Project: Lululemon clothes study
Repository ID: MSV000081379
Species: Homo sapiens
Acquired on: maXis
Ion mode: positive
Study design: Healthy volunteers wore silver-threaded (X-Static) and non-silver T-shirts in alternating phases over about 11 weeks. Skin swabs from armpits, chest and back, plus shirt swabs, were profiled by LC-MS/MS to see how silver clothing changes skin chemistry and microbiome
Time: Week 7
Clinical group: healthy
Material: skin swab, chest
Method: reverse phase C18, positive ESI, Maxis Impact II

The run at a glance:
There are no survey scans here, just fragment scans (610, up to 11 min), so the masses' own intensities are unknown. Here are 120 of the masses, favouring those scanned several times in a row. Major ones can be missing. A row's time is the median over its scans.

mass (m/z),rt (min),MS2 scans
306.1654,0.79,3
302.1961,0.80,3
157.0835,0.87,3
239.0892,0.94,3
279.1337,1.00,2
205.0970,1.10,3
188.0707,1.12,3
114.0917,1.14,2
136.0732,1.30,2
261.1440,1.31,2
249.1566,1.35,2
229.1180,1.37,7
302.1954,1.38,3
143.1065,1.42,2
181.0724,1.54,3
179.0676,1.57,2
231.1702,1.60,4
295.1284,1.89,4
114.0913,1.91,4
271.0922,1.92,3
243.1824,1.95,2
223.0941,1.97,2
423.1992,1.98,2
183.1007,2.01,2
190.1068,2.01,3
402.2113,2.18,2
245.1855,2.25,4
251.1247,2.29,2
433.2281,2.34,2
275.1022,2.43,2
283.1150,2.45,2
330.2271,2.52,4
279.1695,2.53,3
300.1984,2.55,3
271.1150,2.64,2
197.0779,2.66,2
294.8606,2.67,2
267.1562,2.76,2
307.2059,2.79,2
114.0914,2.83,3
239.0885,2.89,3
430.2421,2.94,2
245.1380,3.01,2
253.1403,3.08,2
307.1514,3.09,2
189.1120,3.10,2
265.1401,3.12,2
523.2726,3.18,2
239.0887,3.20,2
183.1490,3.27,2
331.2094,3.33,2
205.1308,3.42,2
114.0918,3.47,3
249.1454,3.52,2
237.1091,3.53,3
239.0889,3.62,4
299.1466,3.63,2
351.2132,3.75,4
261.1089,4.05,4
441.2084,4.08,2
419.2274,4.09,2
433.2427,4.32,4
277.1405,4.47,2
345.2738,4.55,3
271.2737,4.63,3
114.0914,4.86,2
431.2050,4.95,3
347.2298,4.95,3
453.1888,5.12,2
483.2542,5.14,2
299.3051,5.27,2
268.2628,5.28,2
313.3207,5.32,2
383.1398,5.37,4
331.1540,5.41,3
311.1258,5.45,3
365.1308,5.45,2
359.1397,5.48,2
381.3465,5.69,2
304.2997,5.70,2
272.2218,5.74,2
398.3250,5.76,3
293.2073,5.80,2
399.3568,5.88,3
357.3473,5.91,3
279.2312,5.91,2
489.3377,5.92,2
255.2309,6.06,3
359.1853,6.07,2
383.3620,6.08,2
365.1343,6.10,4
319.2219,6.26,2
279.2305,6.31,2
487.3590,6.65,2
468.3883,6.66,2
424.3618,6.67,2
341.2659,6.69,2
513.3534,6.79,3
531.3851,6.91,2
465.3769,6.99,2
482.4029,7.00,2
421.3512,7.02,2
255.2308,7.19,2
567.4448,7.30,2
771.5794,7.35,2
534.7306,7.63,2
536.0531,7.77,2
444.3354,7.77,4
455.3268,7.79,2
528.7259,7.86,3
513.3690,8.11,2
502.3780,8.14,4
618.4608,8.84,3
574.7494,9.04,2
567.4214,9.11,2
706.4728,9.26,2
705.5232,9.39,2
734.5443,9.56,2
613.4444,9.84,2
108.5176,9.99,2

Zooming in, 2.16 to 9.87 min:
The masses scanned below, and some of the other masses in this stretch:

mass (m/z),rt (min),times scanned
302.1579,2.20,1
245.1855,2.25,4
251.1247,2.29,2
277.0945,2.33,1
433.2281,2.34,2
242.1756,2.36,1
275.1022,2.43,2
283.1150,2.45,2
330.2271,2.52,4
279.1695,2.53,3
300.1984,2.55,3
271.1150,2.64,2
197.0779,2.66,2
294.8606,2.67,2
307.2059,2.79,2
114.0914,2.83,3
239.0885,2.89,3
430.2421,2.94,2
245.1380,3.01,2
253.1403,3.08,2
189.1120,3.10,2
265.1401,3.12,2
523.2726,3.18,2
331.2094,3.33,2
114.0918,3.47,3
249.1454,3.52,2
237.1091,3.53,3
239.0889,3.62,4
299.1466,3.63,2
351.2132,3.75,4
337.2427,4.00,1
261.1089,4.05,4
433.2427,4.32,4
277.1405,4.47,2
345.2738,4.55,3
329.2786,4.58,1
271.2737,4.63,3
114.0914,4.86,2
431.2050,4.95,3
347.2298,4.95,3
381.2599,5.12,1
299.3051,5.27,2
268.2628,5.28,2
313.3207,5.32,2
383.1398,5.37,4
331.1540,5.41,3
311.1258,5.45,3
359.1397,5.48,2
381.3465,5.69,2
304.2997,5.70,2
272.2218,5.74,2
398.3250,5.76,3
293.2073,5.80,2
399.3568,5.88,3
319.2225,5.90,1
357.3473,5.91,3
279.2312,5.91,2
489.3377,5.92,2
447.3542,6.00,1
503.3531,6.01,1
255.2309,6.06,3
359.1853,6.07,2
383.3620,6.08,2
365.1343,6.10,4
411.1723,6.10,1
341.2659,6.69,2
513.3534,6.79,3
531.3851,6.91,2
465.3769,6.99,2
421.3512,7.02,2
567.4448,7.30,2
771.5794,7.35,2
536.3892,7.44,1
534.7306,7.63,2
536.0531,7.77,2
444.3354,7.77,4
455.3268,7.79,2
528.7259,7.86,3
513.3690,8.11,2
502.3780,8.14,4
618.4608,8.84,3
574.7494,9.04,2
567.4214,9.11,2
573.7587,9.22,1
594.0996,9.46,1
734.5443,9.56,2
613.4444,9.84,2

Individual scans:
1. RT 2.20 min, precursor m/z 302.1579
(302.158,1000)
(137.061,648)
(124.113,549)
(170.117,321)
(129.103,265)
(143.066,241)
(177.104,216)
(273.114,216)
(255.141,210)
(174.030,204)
Losses from the precursor: C5H8O4 to 170.117. Fragments with one fitting formula: 124.113 C8H14N+. Formula: undetermined. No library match.

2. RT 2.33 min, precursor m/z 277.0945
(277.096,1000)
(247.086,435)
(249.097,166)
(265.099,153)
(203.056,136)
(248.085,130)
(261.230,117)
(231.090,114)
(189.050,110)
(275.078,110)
Losses from the precursor: CH2O to 247.086, CH2O2 to 231.090. Formula: undetermined. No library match.

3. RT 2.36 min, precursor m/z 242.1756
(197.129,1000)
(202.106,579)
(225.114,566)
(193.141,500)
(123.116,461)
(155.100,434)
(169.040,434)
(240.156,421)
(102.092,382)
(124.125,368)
Ion formula probably C13H24NO3+. Another ion of the same compound would help confirm this. Some main peaks are unassigned, so the spectrum may be mixed.

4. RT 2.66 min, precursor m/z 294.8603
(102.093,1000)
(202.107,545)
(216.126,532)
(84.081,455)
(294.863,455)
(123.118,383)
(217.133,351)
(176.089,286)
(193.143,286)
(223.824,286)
Fragments with one fitting formula: 84.081 C5H10N+. Often a marker: 84.081 (lysine or pipecolate immonium); isomers are possible. Formula: undetermined. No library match.

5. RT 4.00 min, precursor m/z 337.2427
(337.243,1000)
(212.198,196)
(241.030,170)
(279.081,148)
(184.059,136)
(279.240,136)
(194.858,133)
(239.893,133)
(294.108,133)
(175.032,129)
Ion formula probably C17H34N2NaO3+. Another ion of the same compound would help confirm this.

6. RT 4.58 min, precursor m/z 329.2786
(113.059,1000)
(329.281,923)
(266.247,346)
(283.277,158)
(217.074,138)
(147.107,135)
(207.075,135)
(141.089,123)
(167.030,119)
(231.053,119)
Tentative formulas, best first: C18H37N2O3+ 0.30. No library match.

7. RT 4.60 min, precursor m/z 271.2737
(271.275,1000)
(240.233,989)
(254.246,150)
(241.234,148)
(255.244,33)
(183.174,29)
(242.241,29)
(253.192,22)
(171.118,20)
[M+H]+ of C16H34N2O; a weak lead is putrescine-C12:0, CCCCCCCCCCCC(=O)NCCCCN or something close to it. A better scan would help confirm this. (p = 0.52).
Peaks: 271.275: C16H35N2O+ (precursor); 254.246: C16H32NO+ (NH3 lost); 240.233: C15H30NO+ (CH5N lost)

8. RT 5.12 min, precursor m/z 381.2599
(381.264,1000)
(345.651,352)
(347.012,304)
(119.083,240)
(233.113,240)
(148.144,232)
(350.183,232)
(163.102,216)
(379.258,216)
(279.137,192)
Fragments with one fitting formula: 148.144 C6H18N3O+. Formula: undetermined. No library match.

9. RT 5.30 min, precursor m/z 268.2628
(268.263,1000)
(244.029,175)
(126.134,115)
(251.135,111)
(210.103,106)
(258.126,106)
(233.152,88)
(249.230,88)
Ion formula probably C17H34NO+. A better scan would help confirm this.

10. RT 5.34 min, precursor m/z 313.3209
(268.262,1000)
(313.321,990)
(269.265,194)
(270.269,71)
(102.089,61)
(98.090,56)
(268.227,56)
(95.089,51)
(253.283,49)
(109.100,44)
Ion formula probably C19H41N2O+. A better scan would help confirm this. (p = 0.89).
Peaks: 313.321: C19H41N2O+ (precursor); 268.262: C17H34NO+ (C2H7N lost); 109.100: C8H13+

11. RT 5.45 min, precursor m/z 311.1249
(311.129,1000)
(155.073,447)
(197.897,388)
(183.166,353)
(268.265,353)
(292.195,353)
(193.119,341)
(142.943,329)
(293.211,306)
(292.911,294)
Ion formula probably C19H19O4+. The call may need more than this one scan. Some main peaks are unassigned, so the spectrum may be mixed.

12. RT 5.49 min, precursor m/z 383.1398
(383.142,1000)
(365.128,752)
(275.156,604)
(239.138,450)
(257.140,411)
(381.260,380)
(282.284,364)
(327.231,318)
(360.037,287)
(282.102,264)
Losses from the precursor: H2O to 365.128. Tentative formulas, best first: C21H23N2O3S+ 0.09. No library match.

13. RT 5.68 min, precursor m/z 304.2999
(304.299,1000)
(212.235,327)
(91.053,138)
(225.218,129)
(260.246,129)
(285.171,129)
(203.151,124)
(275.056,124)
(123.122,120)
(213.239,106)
Composition C21H38N+; not identified further.

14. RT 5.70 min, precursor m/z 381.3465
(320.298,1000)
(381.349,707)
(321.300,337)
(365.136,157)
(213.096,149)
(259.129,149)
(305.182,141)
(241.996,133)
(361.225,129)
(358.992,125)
Ion formula probably C23H45N2O2+. A better scan would help confirm this.

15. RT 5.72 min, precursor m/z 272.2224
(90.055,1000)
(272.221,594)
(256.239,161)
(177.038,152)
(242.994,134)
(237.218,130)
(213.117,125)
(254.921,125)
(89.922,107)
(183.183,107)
Ion formula probably C15H30NO3+. (p = 0.87). Likely class: Carboxylic acids and derivatives.
Peaks: 272.221: C15H30NO3+ (precursor); 90.055: C3H8NO2+ (C12H22O lost)

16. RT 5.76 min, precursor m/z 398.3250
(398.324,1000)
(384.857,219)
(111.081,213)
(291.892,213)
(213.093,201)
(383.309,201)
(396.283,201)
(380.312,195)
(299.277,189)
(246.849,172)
Ion formula probably C23H44NO4+. A better scan would help confirm this. Some main peaks are unassigned, so the spectrum may be mixed.

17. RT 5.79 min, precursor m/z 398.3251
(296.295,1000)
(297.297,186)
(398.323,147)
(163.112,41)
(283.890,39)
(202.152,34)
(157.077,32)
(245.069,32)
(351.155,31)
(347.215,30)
Ion formula probably C23H44NO4+. A better scan would help confirm this. (p = 0.80).
Peaks: 398.323: C23H44NO4+ (precursor); 296.295: C19H38NO+ (C4H6O3 lost); 163.112: C11H15O+

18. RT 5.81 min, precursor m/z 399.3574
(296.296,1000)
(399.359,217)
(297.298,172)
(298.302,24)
[M+H]+ of C23H46N2O3; probably pendecamaine, CCCCCCCCCCCCCCCC(=O)NCCC[N+](C)(C)CC(=O)[O-] or a near isomer. (p = 0.80). Likely class: Carboxylic acids and derivatives.
Peaks: 399.359: C23H47N2O3+ (precursor); 296.296: C19H38NO+ (C4H9NO2 lost)

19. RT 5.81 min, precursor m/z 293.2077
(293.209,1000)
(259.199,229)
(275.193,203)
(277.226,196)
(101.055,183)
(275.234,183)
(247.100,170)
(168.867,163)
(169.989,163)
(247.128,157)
Ion formula probably C18H29O3+. A better scan would help confirm this. Some main peaks are unassigned, so the spectrum may be mixed.

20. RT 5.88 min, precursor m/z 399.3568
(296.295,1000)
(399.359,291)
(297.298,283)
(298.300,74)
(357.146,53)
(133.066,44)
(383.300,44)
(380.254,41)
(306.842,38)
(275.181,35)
[M+H]+ of C23H46N2O3; probably pendecamaine, CCCCCCCCCCCCCCCC(=O)NCCC[N+](C)(C)CC(=O)[O-] or a near isomer. A better scan would help confirm this. (p = 0.76).
Peaks: 399.359: C23H47N2O3+ (precursor); 296.295: C19H38NO+ (C4H9NO2 lost); 133.066: C9H9O+

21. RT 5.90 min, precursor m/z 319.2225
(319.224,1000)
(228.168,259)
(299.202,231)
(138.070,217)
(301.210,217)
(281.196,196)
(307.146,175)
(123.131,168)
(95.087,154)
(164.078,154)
Ion formula probably C20H31O3+. A better scan would help confirm this.

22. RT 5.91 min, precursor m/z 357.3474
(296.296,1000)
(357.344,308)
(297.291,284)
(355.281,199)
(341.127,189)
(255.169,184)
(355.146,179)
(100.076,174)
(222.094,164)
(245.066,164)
Composition C21H45N2O2+; not identified further. A better scan would help confirm this.

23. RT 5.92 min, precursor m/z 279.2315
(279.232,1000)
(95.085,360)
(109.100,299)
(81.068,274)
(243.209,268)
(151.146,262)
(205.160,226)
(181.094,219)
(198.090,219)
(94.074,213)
Composition C18H31O2+; not identified further. Some main peaks are unassigned, so the spectrum may be mixed.

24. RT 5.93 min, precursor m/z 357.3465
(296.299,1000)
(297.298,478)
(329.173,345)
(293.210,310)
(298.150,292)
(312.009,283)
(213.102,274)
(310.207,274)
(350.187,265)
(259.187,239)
Composition C21H45N2O2+; not identified further. A better scan would help confirm this. Some main peaks are unassigned, so the spectrum may be mixed.

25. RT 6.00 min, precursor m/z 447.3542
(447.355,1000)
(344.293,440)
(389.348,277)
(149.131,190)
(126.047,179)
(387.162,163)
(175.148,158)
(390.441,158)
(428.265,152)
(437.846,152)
Composition C25H48N2NaO3+; not identified further. Another ion of the same compound would help confirm this. Some main peaks are unassigned, so the spectrum may be mixed.

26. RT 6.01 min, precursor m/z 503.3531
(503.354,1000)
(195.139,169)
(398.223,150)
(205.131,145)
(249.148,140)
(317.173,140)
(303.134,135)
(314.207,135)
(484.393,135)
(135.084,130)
Composition C25H52NaO8+; not identified further. Another ion of the same compound would help confirm this.

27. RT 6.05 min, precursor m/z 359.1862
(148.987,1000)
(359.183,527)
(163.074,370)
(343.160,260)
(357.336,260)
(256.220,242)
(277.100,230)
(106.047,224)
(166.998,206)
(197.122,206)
Ion formula probably C16H32NaO5S+. Another ion of the same compound would help confirm this.

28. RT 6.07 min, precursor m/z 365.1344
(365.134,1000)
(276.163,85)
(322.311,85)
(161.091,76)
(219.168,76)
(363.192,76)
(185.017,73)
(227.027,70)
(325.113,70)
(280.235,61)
Composition C20H22NaO5+; not identified further. Another ion of the same compound would help confirm this.

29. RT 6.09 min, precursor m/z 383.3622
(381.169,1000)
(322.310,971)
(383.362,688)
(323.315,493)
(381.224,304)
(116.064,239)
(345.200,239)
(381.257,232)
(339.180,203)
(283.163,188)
Ion formula probably C23H47N2O2+. A better scan would help confirm this. Some main peaks are unassigned, so the spectrum may be mixed.

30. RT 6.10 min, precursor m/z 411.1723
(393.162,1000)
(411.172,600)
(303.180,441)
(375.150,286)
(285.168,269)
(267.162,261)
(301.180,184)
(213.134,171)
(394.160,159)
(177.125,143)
Losses from the precursor: H2O to 393.162, 2 H2O to 375.150. Tentative formulas, best first: C23H27N2O3S+ 0.29. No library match.

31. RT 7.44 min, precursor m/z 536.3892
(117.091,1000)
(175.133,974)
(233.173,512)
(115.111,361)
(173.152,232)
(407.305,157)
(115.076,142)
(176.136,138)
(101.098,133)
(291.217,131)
Fragments with one fitting formula: 101.098 C6H13O+. Formula: undetermined. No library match.

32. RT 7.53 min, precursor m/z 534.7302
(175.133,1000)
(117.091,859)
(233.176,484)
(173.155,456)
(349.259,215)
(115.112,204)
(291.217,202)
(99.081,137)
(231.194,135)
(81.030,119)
Formula: undetermined. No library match.

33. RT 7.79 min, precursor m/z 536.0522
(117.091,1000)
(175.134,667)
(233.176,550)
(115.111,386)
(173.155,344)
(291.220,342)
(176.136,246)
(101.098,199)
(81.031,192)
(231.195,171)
Fragments with one fitting formula: 101.098 C6H13O+. Formula: undetermined. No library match.

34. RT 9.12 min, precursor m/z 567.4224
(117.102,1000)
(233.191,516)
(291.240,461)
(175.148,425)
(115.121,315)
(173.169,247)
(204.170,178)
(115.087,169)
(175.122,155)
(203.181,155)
Fragments with one fitting formula: 117.102 C5H13N2O+, 115.121 C6H15N2+, 115.087 C5H11N2O+. Formula: undetermined. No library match.

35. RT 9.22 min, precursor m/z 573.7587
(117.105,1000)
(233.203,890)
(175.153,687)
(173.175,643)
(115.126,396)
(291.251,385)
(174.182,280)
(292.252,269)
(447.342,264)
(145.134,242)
Fragments with one fitting formula: 173.175 C8H21N4+. Formula: undetermined. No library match.

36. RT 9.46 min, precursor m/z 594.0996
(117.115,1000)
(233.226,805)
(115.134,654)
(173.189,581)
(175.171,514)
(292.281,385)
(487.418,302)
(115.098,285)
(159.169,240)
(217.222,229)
Fragments with one fitting formula: 173.189 C11H25O+, 117.115 C4H13N4+. Formula: undetermined. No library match.

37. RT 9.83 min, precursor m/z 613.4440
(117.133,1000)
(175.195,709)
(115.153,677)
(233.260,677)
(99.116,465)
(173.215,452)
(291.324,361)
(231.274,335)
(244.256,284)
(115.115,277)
Fragments with one fitting formula: 99.116 C7H15+. Formula: undetermined. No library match.

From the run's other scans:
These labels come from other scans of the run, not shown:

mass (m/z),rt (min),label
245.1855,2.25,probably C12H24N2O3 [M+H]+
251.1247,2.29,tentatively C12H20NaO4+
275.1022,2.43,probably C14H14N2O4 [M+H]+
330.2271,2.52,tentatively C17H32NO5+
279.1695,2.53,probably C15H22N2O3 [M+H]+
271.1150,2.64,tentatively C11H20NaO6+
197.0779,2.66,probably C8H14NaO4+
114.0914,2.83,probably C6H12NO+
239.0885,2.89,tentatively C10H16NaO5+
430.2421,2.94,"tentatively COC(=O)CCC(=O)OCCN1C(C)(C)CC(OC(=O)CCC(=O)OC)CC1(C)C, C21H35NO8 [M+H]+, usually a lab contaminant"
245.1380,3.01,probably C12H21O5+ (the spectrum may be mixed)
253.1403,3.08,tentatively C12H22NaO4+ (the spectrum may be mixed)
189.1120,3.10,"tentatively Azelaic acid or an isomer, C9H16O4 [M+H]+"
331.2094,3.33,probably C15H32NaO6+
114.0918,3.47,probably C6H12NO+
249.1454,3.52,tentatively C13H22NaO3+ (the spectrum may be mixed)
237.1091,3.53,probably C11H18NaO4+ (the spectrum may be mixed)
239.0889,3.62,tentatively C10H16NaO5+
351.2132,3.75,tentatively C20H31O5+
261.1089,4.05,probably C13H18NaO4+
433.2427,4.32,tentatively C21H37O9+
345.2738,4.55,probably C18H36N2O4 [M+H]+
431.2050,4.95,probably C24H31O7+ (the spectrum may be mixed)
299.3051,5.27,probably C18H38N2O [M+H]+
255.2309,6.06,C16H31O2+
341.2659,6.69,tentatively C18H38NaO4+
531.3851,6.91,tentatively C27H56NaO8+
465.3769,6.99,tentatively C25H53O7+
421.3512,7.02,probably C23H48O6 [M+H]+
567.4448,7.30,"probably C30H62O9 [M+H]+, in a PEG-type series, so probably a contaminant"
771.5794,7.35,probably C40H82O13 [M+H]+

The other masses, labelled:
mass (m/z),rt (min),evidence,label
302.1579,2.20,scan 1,unknown
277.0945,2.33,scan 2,unknown
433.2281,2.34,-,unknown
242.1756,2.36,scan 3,tentatively C13H24NO3+ (the spectrum may be mixed)
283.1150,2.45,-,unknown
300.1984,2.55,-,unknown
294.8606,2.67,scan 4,unknown
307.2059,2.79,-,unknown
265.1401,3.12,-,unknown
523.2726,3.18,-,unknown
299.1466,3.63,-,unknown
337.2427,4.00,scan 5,tentatively C17H34N2NaO3+
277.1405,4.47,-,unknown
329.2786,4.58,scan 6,unknown
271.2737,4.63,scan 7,"tentatively putrescine-C12:0 or an isomer, C16H34N2O [M+H]+"
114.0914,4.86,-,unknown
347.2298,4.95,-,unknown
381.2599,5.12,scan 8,unknown
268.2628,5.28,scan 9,tentatively C17H34NO+
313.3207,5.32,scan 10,tentatively C19H41N2O+
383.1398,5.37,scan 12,unknown
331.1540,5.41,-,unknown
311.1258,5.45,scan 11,tentatively C19H19O4+ (the spectrum may be mixed)
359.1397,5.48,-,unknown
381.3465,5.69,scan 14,tentatively C23H45N2O2+
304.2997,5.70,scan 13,probably C21H38N+
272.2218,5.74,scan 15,tentatively C15H30NO3+
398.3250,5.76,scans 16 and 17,tentatively C23H44NO4+ (the spectrum may be mixed)
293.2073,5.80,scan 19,tentatively C18H29O3+ (the spectrum may be mixed)
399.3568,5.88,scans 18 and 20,"likely pendecamaine or an isomer, C23H46N2O3 [M+H]+, usually a lab contaminant"
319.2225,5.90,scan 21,tentatively C20H31O3+
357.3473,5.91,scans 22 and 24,probably C21H45N2O2+
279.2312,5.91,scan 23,probably C18H31O2+ (the spectrum may be mixed)
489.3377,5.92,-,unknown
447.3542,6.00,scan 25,probably C25H48N2NaO3+ (the spectrum may be mixed)
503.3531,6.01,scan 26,probably C25H52NaO8+
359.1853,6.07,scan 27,tentatively C16H32NaO5S+
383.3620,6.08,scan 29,tentatively C23H47N2O2+ (the spectrum may be mixed)
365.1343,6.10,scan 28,probably C20H22NaO5+
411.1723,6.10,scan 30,unknown
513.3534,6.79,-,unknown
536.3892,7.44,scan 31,unknown
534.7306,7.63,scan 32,unknown
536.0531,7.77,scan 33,unknown
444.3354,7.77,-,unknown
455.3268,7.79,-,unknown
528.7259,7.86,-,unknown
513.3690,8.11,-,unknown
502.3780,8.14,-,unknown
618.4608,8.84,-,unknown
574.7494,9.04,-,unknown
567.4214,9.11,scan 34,unknown
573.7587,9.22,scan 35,unknown
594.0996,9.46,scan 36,unknown
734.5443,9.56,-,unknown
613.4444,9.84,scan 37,unknown